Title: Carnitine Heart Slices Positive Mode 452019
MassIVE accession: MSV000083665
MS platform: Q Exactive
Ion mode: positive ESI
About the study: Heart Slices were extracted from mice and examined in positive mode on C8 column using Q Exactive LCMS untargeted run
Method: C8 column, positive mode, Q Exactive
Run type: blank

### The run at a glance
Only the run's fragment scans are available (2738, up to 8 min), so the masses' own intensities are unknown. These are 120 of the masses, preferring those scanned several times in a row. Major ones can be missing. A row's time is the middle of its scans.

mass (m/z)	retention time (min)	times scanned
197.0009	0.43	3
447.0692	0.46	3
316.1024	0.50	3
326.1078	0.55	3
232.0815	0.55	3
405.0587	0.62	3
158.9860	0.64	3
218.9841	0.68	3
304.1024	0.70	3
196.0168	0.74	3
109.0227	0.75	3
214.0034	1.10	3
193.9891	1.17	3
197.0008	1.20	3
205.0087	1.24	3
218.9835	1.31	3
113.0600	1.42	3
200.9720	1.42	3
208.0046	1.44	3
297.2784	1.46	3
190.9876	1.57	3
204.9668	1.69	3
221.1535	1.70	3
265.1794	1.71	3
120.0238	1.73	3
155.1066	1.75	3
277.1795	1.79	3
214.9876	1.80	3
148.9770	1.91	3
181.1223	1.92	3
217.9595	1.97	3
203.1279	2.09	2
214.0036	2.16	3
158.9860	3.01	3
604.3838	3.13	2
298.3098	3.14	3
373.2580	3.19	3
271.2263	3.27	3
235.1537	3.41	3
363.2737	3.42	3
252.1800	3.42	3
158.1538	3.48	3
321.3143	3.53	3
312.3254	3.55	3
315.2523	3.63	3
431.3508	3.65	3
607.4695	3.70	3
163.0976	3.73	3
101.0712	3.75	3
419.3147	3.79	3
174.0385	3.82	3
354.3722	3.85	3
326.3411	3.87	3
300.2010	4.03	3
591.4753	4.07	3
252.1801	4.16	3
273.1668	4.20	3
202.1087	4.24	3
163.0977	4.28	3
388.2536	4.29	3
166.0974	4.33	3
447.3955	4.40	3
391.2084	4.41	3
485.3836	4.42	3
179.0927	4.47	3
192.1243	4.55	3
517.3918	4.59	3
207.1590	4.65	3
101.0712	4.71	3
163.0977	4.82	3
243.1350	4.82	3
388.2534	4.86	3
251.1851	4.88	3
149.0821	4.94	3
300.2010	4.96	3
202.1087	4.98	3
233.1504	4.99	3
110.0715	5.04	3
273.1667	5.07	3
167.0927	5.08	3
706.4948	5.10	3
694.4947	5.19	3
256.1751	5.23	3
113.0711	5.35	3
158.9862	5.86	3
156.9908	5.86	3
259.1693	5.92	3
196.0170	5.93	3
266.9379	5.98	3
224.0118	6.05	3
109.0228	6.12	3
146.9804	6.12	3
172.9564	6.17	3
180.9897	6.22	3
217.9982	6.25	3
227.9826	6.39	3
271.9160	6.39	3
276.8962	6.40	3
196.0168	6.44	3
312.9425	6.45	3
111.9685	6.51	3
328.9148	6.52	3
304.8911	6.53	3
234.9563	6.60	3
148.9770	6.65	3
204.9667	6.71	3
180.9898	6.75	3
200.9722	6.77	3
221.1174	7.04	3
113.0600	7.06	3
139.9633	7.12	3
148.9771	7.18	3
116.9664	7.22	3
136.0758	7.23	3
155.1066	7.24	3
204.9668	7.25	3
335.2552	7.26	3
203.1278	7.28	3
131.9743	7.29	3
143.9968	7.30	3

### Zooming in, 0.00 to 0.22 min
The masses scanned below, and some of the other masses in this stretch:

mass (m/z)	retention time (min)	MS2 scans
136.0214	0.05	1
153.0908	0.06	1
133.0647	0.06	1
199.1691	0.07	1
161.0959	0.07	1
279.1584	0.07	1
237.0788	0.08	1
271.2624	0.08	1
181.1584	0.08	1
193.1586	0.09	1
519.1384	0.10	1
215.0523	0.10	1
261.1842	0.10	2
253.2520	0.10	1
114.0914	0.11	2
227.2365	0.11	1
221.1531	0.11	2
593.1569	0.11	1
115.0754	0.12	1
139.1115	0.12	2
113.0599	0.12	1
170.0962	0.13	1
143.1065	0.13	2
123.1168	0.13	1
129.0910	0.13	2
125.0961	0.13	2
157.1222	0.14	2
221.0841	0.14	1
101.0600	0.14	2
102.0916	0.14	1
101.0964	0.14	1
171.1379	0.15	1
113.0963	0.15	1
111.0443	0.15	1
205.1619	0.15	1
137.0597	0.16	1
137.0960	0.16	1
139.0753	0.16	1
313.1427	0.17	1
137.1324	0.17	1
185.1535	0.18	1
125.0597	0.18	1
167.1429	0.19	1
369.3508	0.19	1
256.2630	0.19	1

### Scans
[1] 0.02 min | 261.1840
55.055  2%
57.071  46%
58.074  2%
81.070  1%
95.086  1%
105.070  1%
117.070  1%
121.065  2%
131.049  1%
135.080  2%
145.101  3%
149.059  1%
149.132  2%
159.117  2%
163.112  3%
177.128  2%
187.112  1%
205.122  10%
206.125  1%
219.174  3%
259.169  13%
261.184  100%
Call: C17H25O2+; most likely C17H24O2 as [M+H]+. No structure assigned. (p = 0.93).
Peak formulas, by exact mass:
  261.184 = C17H25O2+ (precursor)
  219.174 = C15H23O+ (C2H2O lost)
  205.122 = C13H17O2+ (C4H8 lost)
  163.112 = C11H15O+ (C6H10O lost)
  159.117 = C12H15+ (C5H10O2 lost)
  145.101 = C11H13+ (C6H12O2 lost)
  135.080 = C9H11O+ (C8H14O lost)
  121.065 = C8H9O+ (C9H16O lost)
  57.071 = C4H9+

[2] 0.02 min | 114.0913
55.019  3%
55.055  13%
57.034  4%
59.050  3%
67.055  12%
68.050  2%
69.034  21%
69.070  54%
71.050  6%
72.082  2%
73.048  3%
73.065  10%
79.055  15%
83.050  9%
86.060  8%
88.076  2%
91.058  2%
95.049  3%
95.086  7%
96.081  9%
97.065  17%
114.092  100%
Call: Ion formula C6H12NO+; adduct and structure open. (p = 1.00).
Peak formulas, by exact mass:
  114.092 = C6H12NO+ (precursor)
  97.065 = C6H9O+ (NH3 lost)
  96.081 = C6H10N+ (H2O lost)
  86.060 = C4H8NO+ (C2H4 lost)
  83.050 = C5H7O+ (CH5N lost)
  79.055 = C6H7+ (H2O + NH3 lost)
  73.065 = C4H9O+ (C2H3N lost)
  72.082 = C4H10N+ (C2H2O lost)
  71.050 = C4H7O+ (C2H5N lost)
  69.070 = C5H9+ (CH3NO lost)
  69.034 = C4H5O+ (C2H7N lost)
  67.055 = C5H7+ (CH5NO lost)
  59.050 = C3H7O+ (C3H5N lost)
  57.034 = C3H5O+ (C3H7N lost)
  55.055 = C4H7+ (C2H5NO lost)
  55.019 = C3H3O+ (C3H9N lost)

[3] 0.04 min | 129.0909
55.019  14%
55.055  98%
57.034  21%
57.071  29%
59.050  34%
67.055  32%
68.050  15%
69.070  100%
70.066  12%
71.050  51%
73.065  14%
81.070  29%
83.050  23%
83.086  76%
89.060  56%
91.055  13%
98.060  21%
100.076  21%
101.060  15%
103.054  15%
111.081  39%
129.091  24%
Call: C7H13O2+ fits the precursor's mass; [M+H]+ of C7H12O2. Structure not assigned.
Peak formulas, by exact mass:
  129.091 = C7H13O2+ (precursor)
  111.081 = C7H11O+ (H2O lost)
  101.060 = C5H9O2+ (C2H4 lost)
  83.086 = C6H11+ (CH2O2 lost)
  83.050 = C5H7O+ (C2H6O lost)
  81.070 = C6H9+ (CH4O2 lost)
  73.065 = C4H9O+ (C3H4O lost)
  71.050 = C4H7O+ (C3H6O lost)
  69.070 = C5H9+ (C2H4O2 lost)
  67.055 = C5H7+ (C2H6O2 lost)
  59.050 = C3H7O+ (C4H6O lost)
  57.071 = C4H9+ (C3H4O2 lost)
  57.034 = C3H5O+ (C4H8O lost)
  55.055 = C4H7+ (C3H6O2 lost)
  55.019 = C3H3O+ (C4H10O lost)

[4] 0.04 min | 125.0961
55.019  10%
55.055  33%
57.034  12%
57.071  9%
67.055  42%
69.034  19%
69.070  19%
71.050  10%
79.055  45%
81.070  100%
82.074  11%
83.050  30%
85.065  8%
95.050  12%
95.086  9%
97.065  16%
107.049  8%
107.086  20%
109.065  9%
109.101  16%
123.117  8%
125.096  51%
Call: Ion formula C8H13O+; adduct and structure open. (p = 0.99).
Peak formulas, by exact mass:
  125.096 = C8H13O+ (precursor)
  109.065 = C7H9O+ (CH4 lost)
  107.086 = C8H11+ (H2O lost)
  97.065 = C6H9O+ (C2H4 lost)
  95.086 = C7H11+ (CH2O lost)
  95.050 = C6H7O+ (C2H6 lost)
  85.065 = C5H9O+ (C3H4 lost)
  83.050 = C5H7O+ (C3H6 lost)
  81.070 = C6H9+ (C2H4O lost)
  79.055 = C6H7+ (C2H6O lost)
  71.050 = C4H7O+ (C4H6 lost)
  69.070 = C5H9+ (C3H4O lost)
  69.034 = C4H5O+ (C4H8 lost)
  67.055 = C5H7+ (C3H6O lost)
  57.071 = C4H9+ (C4H4O lost)
  57.034 = C3H5O+ (C5H8 lost)
  55.055 = C4H7+ (C4H6O lost)
  55.019 = C3H3O+ (C5H10 lost)

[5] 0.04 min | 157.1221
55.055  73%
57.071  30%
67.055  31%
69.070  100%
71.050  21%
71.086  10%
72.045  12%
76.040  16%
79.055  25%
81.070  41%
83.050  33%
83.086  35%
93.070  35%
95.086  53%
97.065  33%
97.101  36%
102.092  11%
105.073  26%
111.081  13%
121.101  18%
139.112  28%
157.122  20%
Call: C9H17O2+; most likely C9H16O2 as [M+H]+. No structure assigned. (p = 0.94).
Peak formulas, by exact mass:
  157.122 = C9H17O2+ (precursor)
  139.112 = C9H15O+ (H2O lost)
  121.101 = C9H13+ (2 H2O lost)
  111.081 = C7H11O+ (C2H6O lost)
  97.101 = C7H13+ (C2H4O2 lost)
  97.065 = C6H9O+ (C3H8O lost)
  95.086 = C7H11+ (C2H6O2 lost)
  93.070 = C7H9+
  83.086 = C6H11+ (C3H6O2 lost)
  83.050 = C5H7O+ (C4H10O lost)
  81.070 = C6H9+ (C3H8O2 lost)
  79.055 = C6H7+
  71.086 = C5H11+ (C4H6O2 lost)
  71.050 = C4H7O+ (C5H10O lost)
  69.070 = C5H9+ (C4H8O2 lost)
  67.055 = C5H7+ (C4H10O2 lost)
  57.071 = C4H9+ (C5H8O2 lost)
  55.055 = C4H7+ (C5H10O2 lost)
Chance of each structure for C9H16O2 [M+H]+:
  Hept-trans-2-en-1-yl acetate, CCCCC=CCOC(C)=O 0.07
  hex-2-en-1-yl propanoate, CCCC=CCOC(=O)CC 0.06
  Delta-nonalactone, CCCCC1CCCC(=O)O1 0.04
  Allyl hexanoate, C=CCOC(=O)CCCCC 0.03
  not listed 0.80

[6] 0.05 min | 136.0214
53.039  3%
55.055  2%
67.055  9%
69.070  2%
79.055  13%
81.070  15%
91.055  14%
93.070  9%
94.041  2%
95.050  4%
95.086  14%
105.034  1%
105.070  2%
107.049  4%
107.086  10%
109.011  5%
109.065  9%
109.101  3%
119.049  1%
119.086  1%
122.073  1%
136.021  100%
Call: Tentative composition C7H6NS+.

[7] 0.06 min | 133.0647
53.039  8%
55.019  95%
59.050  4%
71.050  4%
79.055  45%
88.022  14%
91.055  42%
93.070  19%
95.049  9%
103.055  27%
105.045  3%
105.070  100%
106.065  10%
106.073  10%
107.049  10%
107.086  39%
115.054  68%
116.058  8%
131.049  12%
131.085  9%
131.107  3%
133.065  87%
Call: Ion formula C9H9O+; adduct and structure open. (p = 1.00).
Peak formulas, by exact mass:
  133.065 = C9H9O+ (precursor)
  115.054 = C9H7+ (H2O lost)
  107.049 = C7H7O+ (C2H2 lost)
  105.070 = C8H9+ (CO lost)
  103.055 = C8H7+ (CH2O lost)
  95.049 = C6H7O+ (C3H2 lost)
  91.055 = C7H7+ (C2H2O lost)
  79.055 = C6H7+ (C3H2O lost)
  55.019 = C3H3O+ (C6H6 lost)
  53.039 = C4H5+ (C5H4O lost)

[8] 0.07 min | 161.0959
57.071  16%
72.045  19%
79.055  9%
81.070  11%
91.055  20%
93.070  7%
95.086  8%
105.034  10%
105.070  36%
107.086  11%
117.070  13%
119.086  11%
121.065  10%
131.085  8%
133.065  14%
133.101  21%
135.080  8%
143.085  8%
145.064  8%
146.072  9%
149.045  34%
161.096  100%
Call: Ion formula C11H13O+; adduct and structure open. (p = 1.00).
Peak formulas, by exact mass:
  161.096 = C11H13O+ (precursor)
  146.072 = C10H10O+•
  145.064 = C10H9O+ (CH4 lost)
  143.085 = C11H11+ (H2O lost)
  135.080 = C9H11O+ (C2H2 lost)
  133.101 = C10H13+ (CO lost)
  133.065 = C9H9O+ (C2H4 lost)
  131.085 = C10H11+ (CH2O lost)
  121.065 = C8H9O+ (C3H4 lost)
  119.086 = C9H11+ (C2H2O lost)
  117.070 = C9H9+ (C2H4O lost)
  107.086 = C8H11+ (C3H2O lost)
  105.070 = C8H9+ (C3H4O lost)
  105.034 = C7H5O+ (C4H8 lost)
  95.086 = C7H11+ (C4H2O lost)
  93.070 = C7H9+ (C4H4O lost)
  91.055 = C7H7+ (C4H6O lost)
  81.070 = C6H9+ (C5H4O lost)
  79.055 = C6H7+ (C5H6O lost)
  57.071 = C4H9+ (C7H4O lost)

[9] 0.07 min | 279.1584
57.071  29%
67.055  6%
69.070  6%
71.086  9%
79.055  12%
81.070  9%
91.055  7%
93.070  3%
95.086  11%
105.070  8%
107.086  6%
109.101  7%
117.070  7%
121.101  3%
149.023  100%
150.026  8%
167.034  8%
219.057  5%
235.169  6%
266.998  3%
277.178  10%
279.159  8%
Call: C16H23O4+; most likely C16H22O4 as [M+H]+. No structure assigned. (p = 1.00).
Peak formulas, by exact mass:
  279.159 = C16H23O4+ (precursor)
  235.169 = C15H23O2+ (CO2 lost)
  167.034 = C8H7O4+ (C8H16 lost)
  149.023 = C8H5O3+ (C8H18O lost)
  117.070 = C9H9+ (C7H14O4 lost)
  109.101 = C8H13+ (C8H10O4 lost)
  107.086 = C8H11+ (C8H12O4 lost)
  105.070 = C8H9+ (C8H14O4 lost)
  95.086 = C7H11+ (C9H12O4 lost)
  91.055 = C7H7+ (C9H16O4 lost)
  81.070 = C6H9+ (C10H14O4 lost)
  79.055 = C6H7+
  71.086 = C5H11+
  69.070 = C5H9+
  67.055 = C5H7+
  57.071 = C4H9+
Chance of each structure for C16H22O4 [M+H]+:
  Dibutyl phthalate, CCCCOC(=O)c1ccccc1C(=O)OCCCC 0.16
  Octyl hydrogen phthalate, CCCCCCCCOC(=O)c1ccccc1C(=O)O 0.06
  Dibutyl terephthalate, CCCCOC(=O)c1ccc(C(=O)OCCCC)cc1 0.06
  MEHP, CCCCC(CC)COC(=O)c1ccccc1C(=O)O 0.05
  Diisobutyl phthalate, CC(C)COC(=O)c1ccccc1C(=O)OCC(C)C 0.05
  not listed 0.62

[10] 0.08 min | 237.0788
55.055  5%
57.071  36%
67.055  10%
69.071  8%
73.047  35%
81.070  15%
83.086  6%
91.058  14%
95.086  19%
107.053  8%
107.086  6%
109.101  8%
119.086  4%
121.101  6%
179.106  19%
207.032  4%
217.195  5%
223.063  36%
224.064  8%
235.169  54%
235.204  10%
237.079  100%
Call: Low-mass fragments fit 121.101 C9H13+, 119.086 C9H11+, 109.101 C8H13+, 107.086 C8H11+, 95.086 C7H11+, 83.086 C6H11+, 81.070 C6H9+, 69.071 C5H9+, 67.055 C5H7+, 57.071 C4H9+.

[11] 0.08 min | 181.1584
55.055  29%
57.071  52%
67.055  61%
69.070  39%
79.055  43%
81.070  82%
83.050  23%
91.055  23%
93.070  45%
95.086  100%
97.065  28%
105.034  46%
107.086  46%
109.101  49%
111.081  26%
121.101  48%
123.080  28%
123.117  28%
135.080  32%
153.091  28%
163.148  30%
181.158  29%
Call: Ion formula C12H21O+; adduct and structure open. (p = 1.00).
Peak formulas, by exact mass:
  181.158 = C12H21O+ (precursor)
  163.148 = C12H19+ (H2O lost)
  123.117 = C9H15+ (C3H6O lost)
  123.080 = C8H11O+ (C4H10 lost)
  121.101 = C9H13+ (C3H8O lost)
  111.081 = C7H11O+ (C5H10 lost)
  109.101 = C8H13+ (C4H8O lost)
  107.086 = C8H11+ (C4H10O lost)
  97.065 = C6H9O+ (C6H12 lost)
  95.086 = C7H11+ (C5H10O lost)
  93.070 = C7H9+ (C5H12O lost)
  91.055 = C7H7+
  83.050 = C5H7O+ (C7H14 lost)
  81.070 = C6H9+ (C6H12O lost)
  79.055 = C6H7+ (C6H14O lost)
  69.070 = C5H9+ (C7H12O lost)
  67.055 = C5H7+ (C7H14O lost)
  57.071 = C4H9+ (C8H12O lost)
  55.055 = C4H7+ (C8H14O lost)

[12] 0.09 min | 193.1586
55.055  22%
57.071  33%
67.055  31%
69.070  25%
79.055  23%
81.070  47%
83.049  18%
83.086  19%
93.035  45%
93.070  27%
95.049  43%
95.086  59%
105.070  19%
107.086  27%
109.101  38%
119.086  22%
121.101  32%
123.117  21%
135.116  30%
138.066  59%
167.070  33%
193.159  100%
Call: Ion formula C13H21O+; adduct and structure open. Possibly formed in the source. (p = 1.00).
Peak formulas, by exact mass:
  193.159 = C13H21O+ (precursor)
  135.116 = C10H15+ (C3H6O lost)
  123.117 = C9H15+ (C4H6O lost)
  121.101 = C9H13+ (C4H8O lost)
  119.086 = C9H11+ (C4H10O lost)
  109.101 = C8H13+ (C5H8O lost)
  107.086 = C8H11+ (C5H10O lost)
  105.070 = C8H9+ (C5H12O lost)
  95.086 = C7H11+ (C6H10O lost)
  95.049 = C6H7O+ (C7H14 lost)
  93.070 = C7H9+ (C6H12O lost)
  83.086 = C6H11+ (C7H10O lost)
  83.049 = C5H7O+ (C8H14 lost)
  81.070 = C6H9+ (C7H12O lost)
  79.055 = C6H7+ (C7H14O lost)
  69.070 = C5H9+ (C8H12O lost)
  67.055 = C5H7+ (C8H14O lost)
  57.071 = C4H9+ (C9H12O lost)
  55.055 = C4H7+ (C9H14O lost)

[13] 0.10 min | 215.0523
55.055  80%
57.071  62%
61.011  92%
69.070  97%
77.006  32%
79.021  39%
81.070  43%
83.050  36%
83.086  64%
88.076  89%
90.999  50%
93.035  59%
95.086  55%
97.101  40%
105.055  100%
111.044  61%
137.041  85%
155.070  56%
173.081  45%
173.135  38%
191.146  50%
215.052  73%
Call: Low-mass fragments fit 105.055 C4H9O3+, 83.050 C5H7O+, 57.071 C4H9+, 55.055 C4H7+.

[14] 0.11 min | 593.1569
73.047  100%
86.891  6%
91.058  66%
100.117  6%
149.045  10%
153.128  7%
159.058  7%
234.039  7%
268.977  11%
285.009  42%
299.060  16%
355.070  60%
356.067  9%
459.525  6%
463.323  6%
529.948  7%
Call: Reads as siloxane background ion. (p = 0.95)

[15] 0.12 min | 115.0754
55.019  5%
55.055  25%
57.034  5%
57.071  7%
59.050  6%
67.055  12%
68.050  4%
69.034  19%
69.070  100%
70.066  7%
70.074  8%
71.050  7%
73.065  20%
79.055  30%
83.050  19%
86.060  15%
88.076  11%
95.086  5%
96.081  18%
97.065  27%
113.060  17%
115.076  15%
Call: C6H11O2+; most likely C6H10O2 as [M+H]+. No structure assigned. (p = 0.93).
Peak formulas, by exact mass:
  115.076 = C6H11O2+ (precursor)
  97.065 = C6H9O+ (H2O lost)
  83.050 = C5H7O+ (CH4O lost)
  79.055 = C6H7+ (2 H2O lost)
  73.065 = C4H9O+ (C2H2O lost)
  71.050 = C4H7O+ (C2H4O lost)
  69.070 = C5H9+ (CH2O2 lost)
  69.034 = C4H5O+ (C2H6O lost)
  67.055 = C5H7+ (CH4O2 lost)
  59.050 = C3H7O+ (C3H4O lost)
  57.071 = C4H9+ (C2H2O2 lost)
  57.034 = C3H5O+ (C3H6O lost)
  55.055 = C4H7+ (C2H4O2 lost)
  55.019 = C3H3O+ (C3H8O lost)

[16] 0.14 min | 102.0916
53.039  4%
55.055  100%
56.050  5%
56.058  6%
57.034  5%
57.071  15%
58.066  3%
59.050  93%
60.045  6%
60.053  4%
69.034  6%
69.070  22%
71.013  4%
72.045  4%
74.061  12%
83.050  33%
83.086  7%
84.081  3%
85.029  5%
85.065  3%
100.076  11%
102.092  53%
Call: Ion formula C5H12NO+; adduct and structure open. (p = 1.00).
Peak formulas, by exact mass:
  102.092 = C5H12NO+ (precursor)
  74.061 = C3H8NO+ (C2H4 lost)
  72.045 = C3H6NO+ (C2H6 lost)
  60.045 = C2H6NO+ (C3H6 lost)
  59.050 = C3H7O+ (C2H5N lost)
  57.071 = C4H9+ (CH3NO lost)
  57.034 = C3H5O+ (C2H7N lost)
  56.050 = C3H6N+ (C2H6O lost)
  55.055 = C4H7+ (CH5NO lost)

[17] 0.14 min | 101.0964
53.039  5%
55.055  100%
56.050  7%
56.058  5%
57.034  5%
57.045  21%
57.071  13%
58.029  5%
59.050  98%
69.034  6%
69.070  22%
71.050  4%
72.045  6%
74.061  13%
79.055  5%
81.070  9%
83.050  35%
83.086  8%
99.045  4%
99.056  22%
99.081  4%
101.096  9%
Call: Tentative composition C6H13O+. (p = 0.86).
Peak formulas, by exact mass:
  101.096 = C6H13O+ (precursor)
  83.086 = C6H11+ (H2O lost)
  71.050 = C4H7O+ (C2H6 lost)
  69.070 = C5H9+ (CH4O lost)
  59.050 = C3H7O+ (C3H6 lost)
  57.071 = C4H9+ (C2H4O lost)
  57.034 = C3H5O+ (C3H8 lost)
  55.055 = C4H7+ (C2H6O lost)
  53.039 = C4H5+
Chance of each structure for C6H12O [M+H]+:
  Methyl isobutyl ketone, CC(=O)CC(C)C 0.47
  2-Methylpentanal, CCCC(C)C=O 0.05
  not listed 0.48

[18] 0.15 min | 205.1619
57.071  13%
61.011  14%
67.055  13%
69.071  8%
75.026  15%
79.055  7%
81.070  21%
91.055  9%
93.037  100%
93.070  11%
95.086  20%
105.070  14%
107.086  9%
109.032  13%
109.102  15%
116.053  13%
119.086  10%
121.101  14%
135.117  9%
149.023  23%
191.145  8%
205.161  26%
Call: Tentative composition C11H25OS+. (p = 0.57).
Peak formulas, by exact mass:
  205.161 = C11H25OS+ (precursor)
  109.102 = C8H13+
  95.086 = C7H11+
  93.037 = C3H9OS+ (C8H16 lost)
  81.070 = C6H9+
  75.026 = C3H7S+ (C8H18O lost)
  69.071 = C5H9+
  67.055 = C5H7+
  61.011 = C2H5S+ (C9H20O lost)
  57.071 = C4H9+ (C7H16OS lost)

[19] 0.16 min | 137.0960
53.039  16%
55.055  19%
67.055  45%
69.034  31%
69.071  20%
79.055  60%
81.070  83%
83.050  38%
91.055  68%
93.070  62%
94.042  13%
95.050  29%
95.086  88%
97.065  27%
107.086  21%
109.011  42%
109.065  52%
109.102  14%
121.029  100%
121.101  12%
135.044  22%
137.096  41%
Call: Ion formula C9H13O+; adduct and structure open. Possibly formed in the source. (p = 1.00).
Peak formulas, by exact mass:
  137.096 = C9H13O+ (precursor)
  109.102 = C8H13+ (CO lost)
  109.065 = C7H9O+ (C2H4 lost)
  107.086 = C8H11+ (CH2O lost)
  97.065 = C6H9O+ (C3H4 lost)
  95.086 = C7H11+ (C2H2O lost)
  95.050 = C6H7O+ (C3H6 lost)
  94.042 = C6H6O+•
  93.070 = C7H9+ (C2H4O lost)
  91.055 = C7H7+ (C2H6O lost)
  83.050 = C5H7O+ (C4H6 lost)
  81.070 = C6H9+ (C3H4O lost)
  79.055 = C6H7+ (C3H6O lost)
  69.071 = C5H9+ (C4H4O lost)
  69.034 = C4H5O+ (C5H8 lost)
  67.055 = C5H7+ (C4H6O lost)
  55.055 = C4H7+ (C5H6O lost)
  53.039 = C4H5+ (C5H8O lost)

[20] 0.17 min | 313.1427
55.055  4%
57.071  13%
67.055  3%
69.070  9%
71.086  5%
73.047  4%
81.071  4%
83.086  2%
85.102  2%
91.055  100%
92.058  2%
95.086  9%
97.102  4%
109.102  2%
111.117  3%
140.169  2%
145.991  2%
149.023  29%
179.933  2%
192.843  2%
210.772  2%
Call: Benzyl butyl phthalate, CCCCOC(=O)c1ccccc1C(=O)OCc1ccccc1 or a close isomer (C19H20O4, [M+H]+). (p = 0.90). Likely class: Benzene and substituted derivatives.
Peak formulas, by exact mass:
  149.023 = C8H5O3+ (C11H16O lost)
  95.086 = C7H11+
  91.055 = C7H7+
  81.071 = C6H9+
  71.086 = C5H11+
  69.070 = C5H9+
  57.071 = C4H9+
  55.055 = C4H7+

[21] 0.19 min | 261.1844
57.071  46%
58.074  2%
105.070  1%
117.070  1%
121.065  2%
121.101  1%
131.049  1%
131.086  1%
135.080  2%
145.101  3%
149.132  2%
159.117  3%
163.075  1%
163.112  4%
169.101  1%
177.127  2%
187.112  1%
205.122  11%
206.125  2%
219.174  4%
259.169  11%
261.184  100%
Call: C17H25O2+; most likely C17H24O2 as [M+H]+. No structure assigned. (p = 0.94).
Peak formulas, by exact mass:
  261.184 = C17H25O2+ (precursor)
  219.174 = C15H23O+ (C2H2O lost)
  205.122 = C13H17O2+ (C4H8 lost)
  177.127 = C12H17O+ (C5H8O lost)
  163.112 = C11H15O+ (C6H10O lost)
  159.117 = C12H15+ (C5H10O2 lost)
  145.101 = C11H13+ (C6H12O2 lost)
  121.065 = C8H9O+ (C9H16O lost)
  57.071 = C4H9+

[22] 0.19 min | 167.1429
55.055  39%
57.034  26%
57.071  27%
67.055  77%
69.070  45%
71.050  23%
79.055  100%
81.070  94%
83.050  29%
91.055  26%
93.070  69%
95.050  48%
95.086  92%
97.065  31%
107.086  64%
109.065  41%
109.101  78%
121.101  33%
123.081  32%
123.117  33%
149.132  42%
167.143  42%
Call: C11H19O+; most likely C11H18O as [M+H]+. No structure assigned. (p = 0.84).
Peak formulas, by exact mass:
  167.143 = C11H19O+ (precursor)
  149.132 = C11H17+ (H2O lost)
  123.117 = C9H15+ (C2H4O lost)
  123.081 = C8H11O+ (C3H8 lost)
  121.101 = C9H13+ (C2H6O lost)
  109.101 = C8H13+ (C3H6O lost)
  109.065 = C7H9O+ (C4H10 lost)
  107.086 = C8H11+ (C3H8O lost)
  97.065 = C6H9O+ (C5H10 lost)
  95.086 = C7H11+ (C4H8O lost)
  95.050 = C6H7O+ (C5H12 lost)
  93.070 = C7H9+ (C4H10O lost)
  91.055 = C7H7+
  83.050 = C5H7O+ (C6H12 lost)
  81.070 = C6H9+ (C5H10O lost)
  79.055 = C6H7+ (C5H12O lost)
  71.050 = C4H7O+ (C7H12 lost)
  69.070 = C5H9+ (C6H10O lost)
  67.055 = C5H7+ (C6H12O lost)
  57.071 = C4H9+ (C7H10O lost)
  57.034 = C3H5O+ (C8H14 lost)
  55.055 = C4H7+ (C7H12O lost)
Chance of each structure for C11H18O [M+H]+:
  undeca-1,3,5-trien-1-ol, CCCCCC=CC=CC=CO 0.23
  undec-4-en-1-yn-3-ol, C#CC(O)C=CCCCCCC 0.11
  not listed 0.66

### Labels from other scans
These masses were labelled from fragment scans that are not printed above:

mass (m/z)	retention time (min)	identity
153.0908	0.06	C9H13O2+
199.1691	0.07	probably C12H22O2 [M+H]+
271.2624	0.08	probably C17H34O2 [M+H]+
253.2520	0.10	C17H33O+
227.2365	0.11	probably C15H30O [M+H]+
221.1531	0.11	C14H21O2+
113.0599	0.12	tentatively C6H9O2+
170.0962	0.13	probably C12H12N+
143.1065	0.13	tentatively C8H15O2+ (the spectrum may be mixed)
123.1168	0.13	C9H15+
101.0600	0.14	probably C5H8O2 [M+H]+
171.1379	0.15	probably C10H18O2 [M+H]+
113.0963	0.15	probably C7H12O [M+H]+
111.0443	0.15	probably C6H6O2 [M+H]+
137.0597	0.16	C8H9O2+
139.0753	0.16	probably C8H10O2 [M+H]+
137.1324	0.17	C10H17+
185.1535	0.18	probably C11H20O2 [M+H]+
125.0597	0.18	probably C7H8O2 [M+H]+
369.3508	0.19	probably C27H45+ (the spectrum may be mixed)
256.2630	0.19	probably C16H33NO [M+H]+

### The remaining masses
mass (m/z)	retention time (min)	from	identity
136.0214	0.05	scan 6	tentatively C7H6NS+
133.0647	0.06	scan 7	C9H9O+
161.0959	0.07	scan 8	C11H13O+
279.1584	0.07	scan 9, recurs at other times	probably C16H22O4 [M+H]+ (perhaps background, or a peak's tail)
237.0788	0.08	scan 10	no label
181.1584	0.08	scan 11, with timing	probably [M+H-H2O]+ of the molecule that gives 199.1691 (C12H22O2)
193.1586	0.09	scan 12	C13H21O+
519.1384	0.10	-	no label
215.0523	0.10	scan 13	no label
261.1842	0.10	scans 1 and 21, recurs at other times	probably C17H24O2 [M+H]+ (perhaps background, or a peak's tail)
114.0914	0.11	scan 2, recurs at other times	C6H12NO+ (perhaps background, or a peak's tail)
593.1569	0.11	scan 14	probably a siloxane background ion
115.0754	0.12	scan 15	probably C6H10O2 [M+H]+
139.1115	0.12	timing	probably [M+H-H2O]+ of the molecule that gives 157.1222 (C9H16O2)
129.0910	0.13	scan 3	probably C7H12O2 [M+H]+
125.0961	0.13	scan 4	C8H13O+
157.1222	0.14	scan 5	probably C9H16O2 [M+H]+
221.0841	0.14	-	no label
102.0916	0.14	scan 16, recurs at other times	C5H12NO+ (perhaps background, or a peak's tail)
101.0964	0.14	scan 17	tentatively C6H13O+
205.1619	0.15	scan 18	tentatively C11H25OS+
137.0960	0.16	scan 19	C9H13O+
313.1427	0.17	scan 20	Benzyl butyl phthalate or an isomer, C19H20O4 [M+H]+, usually a lab contaminant
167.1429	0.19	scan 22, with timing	probably [M+H-H2O]+ of the molecule that gives 185.1535 (C11H20O2)

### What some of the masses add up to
- At 0.07 min, 2 masses probably come from one molecule, C12H22O2: 199.1691 [M+H]+ and 181.1584 [M+H-H2O]+.
- At 0.14 min, 2 masses probably come from one molecule, C9H16O2: 157.1222 [M+H]+ and 139.1115 [M+H-H2O]+.
- At 0.18 min, 2 masses probably come from one molecule, C11H20O2: 185.1535 [M+H]+ and 167.1429 [M+H-H2O]+.